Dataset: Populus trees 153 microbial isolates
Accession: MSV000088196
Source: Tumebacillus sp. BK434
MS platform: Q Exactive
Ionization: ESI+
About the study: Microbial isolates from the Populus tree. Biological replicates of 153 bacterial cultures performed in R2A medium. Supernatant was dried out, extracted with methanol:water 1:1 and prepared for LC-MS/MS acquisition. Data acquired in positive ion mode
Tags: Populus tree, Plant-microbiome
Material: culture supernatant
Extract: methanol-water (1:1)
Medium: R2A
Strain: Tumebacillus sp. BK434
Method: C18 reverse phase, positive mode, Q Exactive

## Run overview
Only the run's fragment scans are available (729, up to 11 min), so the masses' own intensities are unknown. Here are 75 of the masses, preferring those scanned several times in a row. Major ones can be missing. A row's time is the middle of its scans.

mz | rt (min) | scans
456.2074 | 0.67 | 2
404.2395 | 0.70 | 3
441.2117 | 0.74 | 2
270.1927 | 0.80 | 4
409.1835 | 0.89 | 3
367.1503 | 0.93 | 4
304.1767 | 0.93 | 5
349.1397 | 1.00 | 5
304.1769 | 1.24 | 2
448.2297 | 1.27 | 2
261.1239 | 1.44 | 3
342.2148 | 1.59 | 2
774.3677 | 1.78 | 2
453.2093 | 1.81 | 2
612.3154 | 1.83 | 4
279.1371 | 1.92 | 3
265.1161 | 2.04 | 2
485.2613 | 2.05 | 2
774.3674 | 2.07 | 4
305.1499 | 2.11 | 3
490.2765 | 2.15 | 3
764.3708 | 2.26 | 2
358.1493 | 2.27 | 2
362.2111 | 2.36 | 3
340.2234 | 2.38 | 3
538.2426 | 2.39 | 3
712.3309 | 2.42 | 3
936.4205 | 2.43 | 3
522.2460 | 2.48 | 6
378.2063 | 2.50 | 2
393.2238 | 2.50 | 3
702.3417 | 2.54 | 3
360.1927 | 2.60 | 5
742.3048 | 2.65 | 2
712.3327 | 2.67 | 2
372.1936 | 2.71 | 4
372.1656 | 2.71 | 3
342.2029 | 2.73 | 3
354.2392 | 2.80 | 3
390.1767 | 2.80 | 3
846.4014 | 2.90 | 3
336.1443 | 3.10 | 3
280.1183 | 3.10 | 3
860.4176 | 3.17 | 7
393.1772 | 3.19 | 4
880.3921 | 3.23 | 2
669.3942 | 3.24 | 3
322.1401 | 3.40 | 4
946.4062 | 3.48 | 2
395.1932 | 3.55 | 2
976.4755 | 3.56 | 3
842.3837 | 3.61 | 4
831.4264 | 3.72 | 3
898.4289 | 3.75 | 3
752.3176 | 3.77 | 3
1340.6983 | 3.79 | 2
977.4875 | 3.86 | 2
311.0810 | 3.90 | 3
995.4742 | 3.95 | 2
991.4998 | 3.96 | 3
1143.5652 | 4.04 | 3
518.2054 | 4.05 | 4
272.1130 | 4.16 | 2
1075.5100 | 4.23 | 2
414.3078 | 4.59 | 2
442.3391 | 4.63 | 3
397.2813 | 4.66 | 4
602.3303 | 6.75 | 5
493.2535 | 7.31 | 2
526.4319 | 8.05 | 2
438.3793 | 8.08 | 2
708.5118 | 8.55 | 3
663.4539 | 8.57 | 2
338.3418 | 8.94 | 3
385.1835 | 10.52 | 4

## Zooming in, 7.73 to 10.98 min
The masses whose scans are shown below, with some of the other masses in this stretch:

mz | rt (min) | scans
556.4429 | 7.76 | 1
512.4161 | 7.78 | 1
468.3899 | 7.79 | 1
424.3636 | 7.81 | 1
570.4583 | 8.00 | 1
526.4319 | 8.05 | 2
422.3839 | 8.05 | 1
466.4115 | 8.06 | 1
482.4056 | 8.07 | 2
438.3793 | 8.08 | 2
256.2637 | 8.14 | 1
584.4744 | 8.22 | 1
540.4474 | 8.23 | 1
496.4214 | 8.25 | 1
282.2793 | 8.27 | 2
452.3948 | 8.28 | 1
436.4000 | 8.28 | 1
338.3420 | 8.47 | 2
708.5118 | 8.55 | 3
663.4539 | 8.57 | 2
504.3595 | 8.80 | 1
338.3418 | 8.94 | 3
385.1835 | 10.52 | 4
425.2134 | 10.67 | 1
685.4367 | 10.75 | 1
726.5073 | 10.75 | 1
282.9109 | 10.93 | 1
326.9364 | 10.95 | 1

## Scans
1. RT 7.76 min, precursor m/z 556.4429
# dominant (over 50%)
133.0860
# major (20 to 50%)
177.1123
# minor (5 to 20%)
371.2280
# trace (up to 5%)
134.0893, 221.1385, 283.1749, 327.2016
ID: Tentatively Octaethylene glycol monododecyl ether, CCCCCCCCCCCCOCCOCCOCCOCCOCCOCCOCCOCCO or a related isomer (C28H58O9, [M+NH4]+). Class: Organooxygen compounds.
Assigned peaks:
- 371.2280: C16H35O9+
- 327.2016: C14H31O8+
- 283.1749: C12H27O7+
- 177.1123: C8H17O4+
- 133.0860: C6H13O3+

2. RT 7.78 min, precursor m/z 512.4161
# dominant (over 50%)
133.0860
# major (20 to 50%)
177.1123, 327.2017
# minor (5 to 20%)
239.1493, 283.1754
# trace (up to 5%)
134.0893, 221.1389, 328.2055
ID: Ion C26H58NO8+, likely [M+NH4]+ of C26H54O8; structure open. Class: Organooxygen compounds.
Assigned peaks:
- 327.2017: C14H31O8+
- 283.1754: C12H27O7+
- 239.1493: C10H23O6+
- 177.1123: C8H17O4+
- 133.0860: C6H13O3+
Ranked candidates for C26H54O8 [M+NH4]+:
- 0.38 Dodecylheptaglycol, CCCCCCCCCCCCOCCOCCOCCOCCOCCOCCOCCO
- 0.04 CCCCCCCCCCC(C)OCCOCCOCCOCCOCCOCCOCCO (in silico)
- 0.04 CCCCCCCC(CCCC)OCCOCCOCCOCCOCCOCCOCCO
- 0.54 other

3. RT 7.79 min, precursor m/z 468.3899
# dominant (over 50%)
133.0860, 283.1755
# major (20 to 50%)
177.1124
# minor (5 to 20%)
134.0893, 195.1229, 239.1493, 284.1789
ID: Ion C24H54NO7+, likely [M+NH4]+ of C24H50O7; structure open. Class: Organooxygen compounds.
Assigned peaks:
- 283.1755: C12H27O7+
- 239.1493: C10H23O6+
- 195.1229: C8H19O5+

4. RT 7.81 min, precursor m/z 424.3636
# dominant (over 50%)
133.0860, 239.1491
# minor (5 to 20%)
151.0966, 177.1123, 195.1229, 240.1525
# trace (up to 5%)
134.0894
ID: [M+NH4]+ of C22H46O6; probably Laureth-5, CCCCCCCCCCCCOCCOCCOCCOCCOCCO or a near isomer. Class: Organooxygen compounds.
Assigned peaks:
- 239.1491: C10H23O6+
- 195.1229: C8H19O5+
- 151.0966: C6H15O4+
Ranked candidates for C22H46O6 [M+NH4]+:
- 0.44 Laureth-5, CCCCCCCCCCCCOCCOCCOCCOCCOCCO
- 0.17 CCCCCCCCCCC(C)OCCOCCOCCOCCOCCO
- 0.04 CCCCCCCCCC(CC)OCCOCCOCCOCCOCCO
- 0.03 CCCCCCCC(CCCC)OCCOCCOCCOCCOCCO
- 0.32 other

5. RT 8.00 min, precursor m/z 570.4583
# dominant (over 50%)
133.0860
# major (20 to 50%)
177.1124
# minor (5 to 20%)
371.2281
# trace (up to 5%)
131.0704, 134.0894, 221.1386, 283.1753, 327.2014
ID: Ion C29H64NO9+, likely [M+NH4]+ of C29H60O9; structure open. Class: Organooxygen compounds.
Assigned peaks:
- 371.2281: C16H35O9+
- 327.2014: C14H31O8+
- 283.1753: C12H27O7+
- 221.1386: C10H21O5+
- 177.1124: C8H17O4+
- 133.0860: C6H13O3+
Ranked candidates for C29H60O9 [M+NH4]+:
- 0.27 CCCCCCCCCCCC(C)OCCOCCOCCOCCOCCOCCOCCOCCO
- 0.18 CCCCCCCCCCCCCOCCOCCOCCOCCOCCOCCOCCOCCO
- 0.55 other

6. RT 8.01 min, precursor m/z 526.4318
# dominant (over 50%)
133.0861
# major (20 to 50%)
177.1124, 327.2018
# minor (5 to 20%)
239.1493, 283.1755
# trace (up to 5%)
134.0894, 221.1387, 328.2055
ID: Ion C27H60NO8+, likely [M+NH4]+ of C27H56O8; structure open. Class: Organooxygen compounds.
Assigned peaks:
- 327.2018: C14H31O8+
- 283.1755: C12H27O7+
- 239.1493: C10H23O6+
Ranked candidates for C27H56O8 [M+NH4]+:
- 0.17 CCCCCCCCCCCCCOCCOCCOCCOCCOCCOCCOCCO
- 0.09 CCCCCCCCCCCC(C)OCCOCCOCCOCCOCCOCCOCCO (in silico)
- 0.74 other

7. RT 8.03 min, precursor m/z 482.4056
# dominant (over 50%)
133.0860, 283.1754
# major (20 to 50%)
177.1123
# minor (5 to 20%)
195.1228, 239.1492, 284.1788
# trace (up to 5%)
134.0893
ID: Ion C25H56NO7+, likely [M+NH4]+ of C25H52O7; structure open. Class: Organooxygen compounds.
Assigned peaks:
- 283.1754: C12H27O7+
- 239.1492: C10H23O6+
- 195.1228: C8H19O5+
Ranked candidates for C25H52O7 [M+NH4]+:
- 0.24 CCCCCCCCCCCCCOCCOCCOCCOCCOCCOCCO
- 0.08 CCCCCCCCCCCC(C)OCCOCCOCCOCCOCCOCCO (in silico)
- 0.68 other

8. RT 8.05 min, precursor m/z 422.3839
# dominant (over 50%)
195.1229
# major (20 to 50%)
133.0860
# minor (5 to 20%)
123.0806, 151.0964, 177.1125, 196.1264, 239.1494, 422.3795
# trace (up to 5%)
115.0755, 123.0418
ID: Ion C23H52NO5+, likely [M+NH4]+ of C23H48O5; structure open. Class: Organooxygen compounds.
Assigned peaks:
- 422.3795: C23H52NO5+ (precursor)
- 195.1229: C8H19O5+
- 151.0964: C6H15O4+
- 123.0806: C8H11O+
- 115.0755: C6H11O2+
Ranked candidates for C23H48O5 [M+NH4]+:
- 0.48 2-[2-[2-(2-pentadecoxyethoxy)ethoxy]ethoxy]ethanol, CCCCCCCCCCCCCCCOCCOCCOCCOCCO
- 0.52 other

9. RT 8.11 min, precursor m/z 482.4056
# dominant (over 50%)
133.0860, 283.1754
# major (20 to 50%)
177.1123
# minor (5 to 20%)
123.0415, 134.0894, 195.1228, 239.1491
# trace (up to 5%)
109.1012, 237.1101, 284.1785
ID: Ion C25H56NO7+, likely [M+NH4]+ of C25H52O7; structure open. Class: Organooxygen compounds.
Assigned peaks:
- 283.1754: C12H27O7+
- 239.1491: C10H23O6+
- 195.1228: C8H19O5+
- 109.1012: C8H13+
Ranked candidates for C25H52O7 [M+NH4]+:
- 0.24 CCCCCCCCCCCCCOCCOCCOCCOCCOCCOCCO
- 0.08 CCCCCCCCCCCC(C)OCCOCCOCCOCCOCCOCCO (in silico)
- 0.68 other

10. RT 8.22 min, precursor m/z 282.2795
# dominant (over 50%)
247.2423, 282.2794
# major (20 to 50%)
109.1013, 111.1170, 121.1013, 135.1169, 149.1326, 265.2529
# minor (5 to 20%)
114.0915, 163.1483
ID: A weak lead: FA 18:1 amide, C18H35NO, [M+H]+.
Assigned peaks:
- 282.2794: C18H36NO+ (precursor)
- 265.2529: C18H33O+ (NH3 lost)
- 247.2423: C18H31+ (H2O + NH3 lost)
- 149.1326: C11H17+
- 135.1169: C10H15+
- 121.1013: C9H13+
- 114.0915: C6H12NO+
- 111.1170: C8H15+
- 109.1013: C8H13+

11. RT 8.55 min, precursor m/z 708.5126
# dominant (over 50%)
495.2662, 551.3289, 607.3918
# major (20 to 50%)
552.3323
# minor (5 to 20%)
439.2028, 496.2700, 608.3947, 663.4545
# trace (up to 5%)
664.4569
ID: Neutral losses: C2H7N to 663.4545. Candidate ion formulas, none certain: C44H71NO4P+, score 0.09.

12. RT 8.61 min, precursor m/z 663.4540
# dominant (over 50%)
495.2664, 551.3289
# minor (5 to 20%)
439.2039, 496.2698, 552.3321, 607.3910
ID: [M+H]+ of C42H63O4P, probably Tris(2,4-di-tert-butylphenyl)phosphate, CC(C)(C)c1ccc(OP(=O)(Oc2ccc(C(C)(C)C)cc2C(C)(C)C)Oc2ccc(C(C)(C)C)cc2C(C)(C)C)c(C(C)(C)C)c1. Class: Organic phosphoric acids and derivatives.
Assigned peaks:
- 607.3910: C38H56O4P+ (C4H8 lost)
- 551.3289: C34H48O4P+
- 495.2664: C30H40O4P+
- 439.2039: C26H32O4P+
Ranked candidates for C42H63O4P [M+H]+:
- 0.83 Tris(2,4-di-tert-butylphenyl)phosphate, CC(C)(C)c1ccc(OP(=O)(Oc2ccc(C(C)(C)C)cc2C(C)(C)C)Oc2ccc(C(C)(C)C)cc2C(C)(C)C)c(C(C)(C)C)c1
- 0.17 other

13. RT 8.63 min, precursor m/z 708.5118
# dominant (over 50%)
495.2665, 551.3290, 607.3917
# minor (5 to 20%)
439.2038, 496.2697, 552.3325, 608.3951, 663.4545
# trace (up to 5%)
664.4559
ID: Neutral losses: C2H7N to 663.4545. Candidate ion formulas, none certain: C44H71NO4P+, score 0.16.

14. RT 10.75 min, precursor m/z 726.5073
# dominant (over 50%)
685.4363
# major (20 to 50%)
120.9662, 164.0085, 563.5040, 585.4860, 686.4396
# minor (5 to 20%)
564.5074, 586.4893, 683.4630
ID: Ion formula probably C38H74NNaO8P+. Much of the strong signal is not assigned to this ion.

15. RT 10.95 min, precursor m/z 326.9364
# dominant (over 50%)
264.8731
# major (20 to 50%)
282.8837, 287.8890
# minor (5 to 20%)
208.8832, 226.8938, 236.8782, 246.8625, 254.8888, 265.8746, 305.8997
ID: Reads as inorganic or metal-containing ion.

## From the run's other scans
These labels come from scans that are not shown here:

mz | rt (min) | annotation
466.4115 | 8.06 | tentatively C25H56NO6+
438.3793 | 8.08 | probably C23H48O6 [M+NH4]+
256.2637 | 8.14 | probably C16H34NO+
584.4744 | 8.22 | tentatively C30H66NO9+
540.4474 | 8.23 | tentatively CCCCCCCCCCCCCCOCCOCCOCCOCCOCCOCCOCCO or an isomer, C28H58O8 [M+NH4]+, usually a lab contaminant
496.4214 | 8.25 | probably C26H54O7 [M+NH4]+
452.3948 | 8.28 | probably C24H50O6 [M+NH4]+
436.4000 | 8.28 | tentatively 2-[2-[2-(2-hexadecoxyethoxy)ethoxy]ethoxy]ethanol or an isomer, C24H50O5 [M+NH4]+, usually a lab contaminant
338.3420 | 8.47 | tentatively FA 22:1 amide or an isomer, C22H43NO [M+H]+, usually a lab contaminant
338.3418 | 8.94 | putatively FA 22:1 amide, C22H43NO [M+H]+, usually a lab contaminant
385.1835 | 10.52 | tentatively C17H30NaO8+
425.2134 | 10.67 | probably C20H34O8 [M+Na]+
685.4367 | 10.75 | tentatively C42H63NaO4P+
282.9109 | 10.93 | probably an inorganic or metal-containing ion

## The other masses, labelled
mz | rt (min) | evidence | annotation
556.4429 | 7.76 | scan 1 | tentatively Octaethylene glycol monododecyl ether or an isomer, C28H58O9 [M+NH4]+, usually a lab contaminant
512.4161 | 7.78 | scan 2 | probably C26H54O8 [M+NH4]+
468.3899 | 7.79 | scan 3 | probably C24H50O7 [M+NH4]+
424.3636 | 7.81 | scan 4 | likely Laureth-5 or an isomer, C22H46O6 [M+NH4]+, usually a lab contaminant
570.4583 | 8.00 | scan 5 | probably C29H60O9 [M+NH4]+
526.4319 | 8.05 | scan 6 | probably C27H56O8 [M+NH4]+
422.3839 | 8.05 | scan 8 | probably C23H48O5 [M+NH4]+
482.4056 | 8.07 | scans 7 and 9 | probably C25H52O7 [M+NH4]+
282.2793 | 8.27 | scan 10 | tentatively FA 18:1 amide, C18H35NO [M+H]+, usually a lab contaminant
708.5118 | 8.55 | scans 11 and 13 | unknown
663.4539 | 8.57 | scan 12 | likely Tris(2,4-di-tert-butylphenyl)phosphate, C42H63O4P [M+H]+, usually a lab contaminant
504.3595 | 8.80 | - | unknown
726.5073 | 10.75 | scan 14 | tentatively C38H74NNaO8P+ (the spectrum may be mixed)
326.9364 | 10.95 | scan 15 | probably an inorganic or metal-containing ion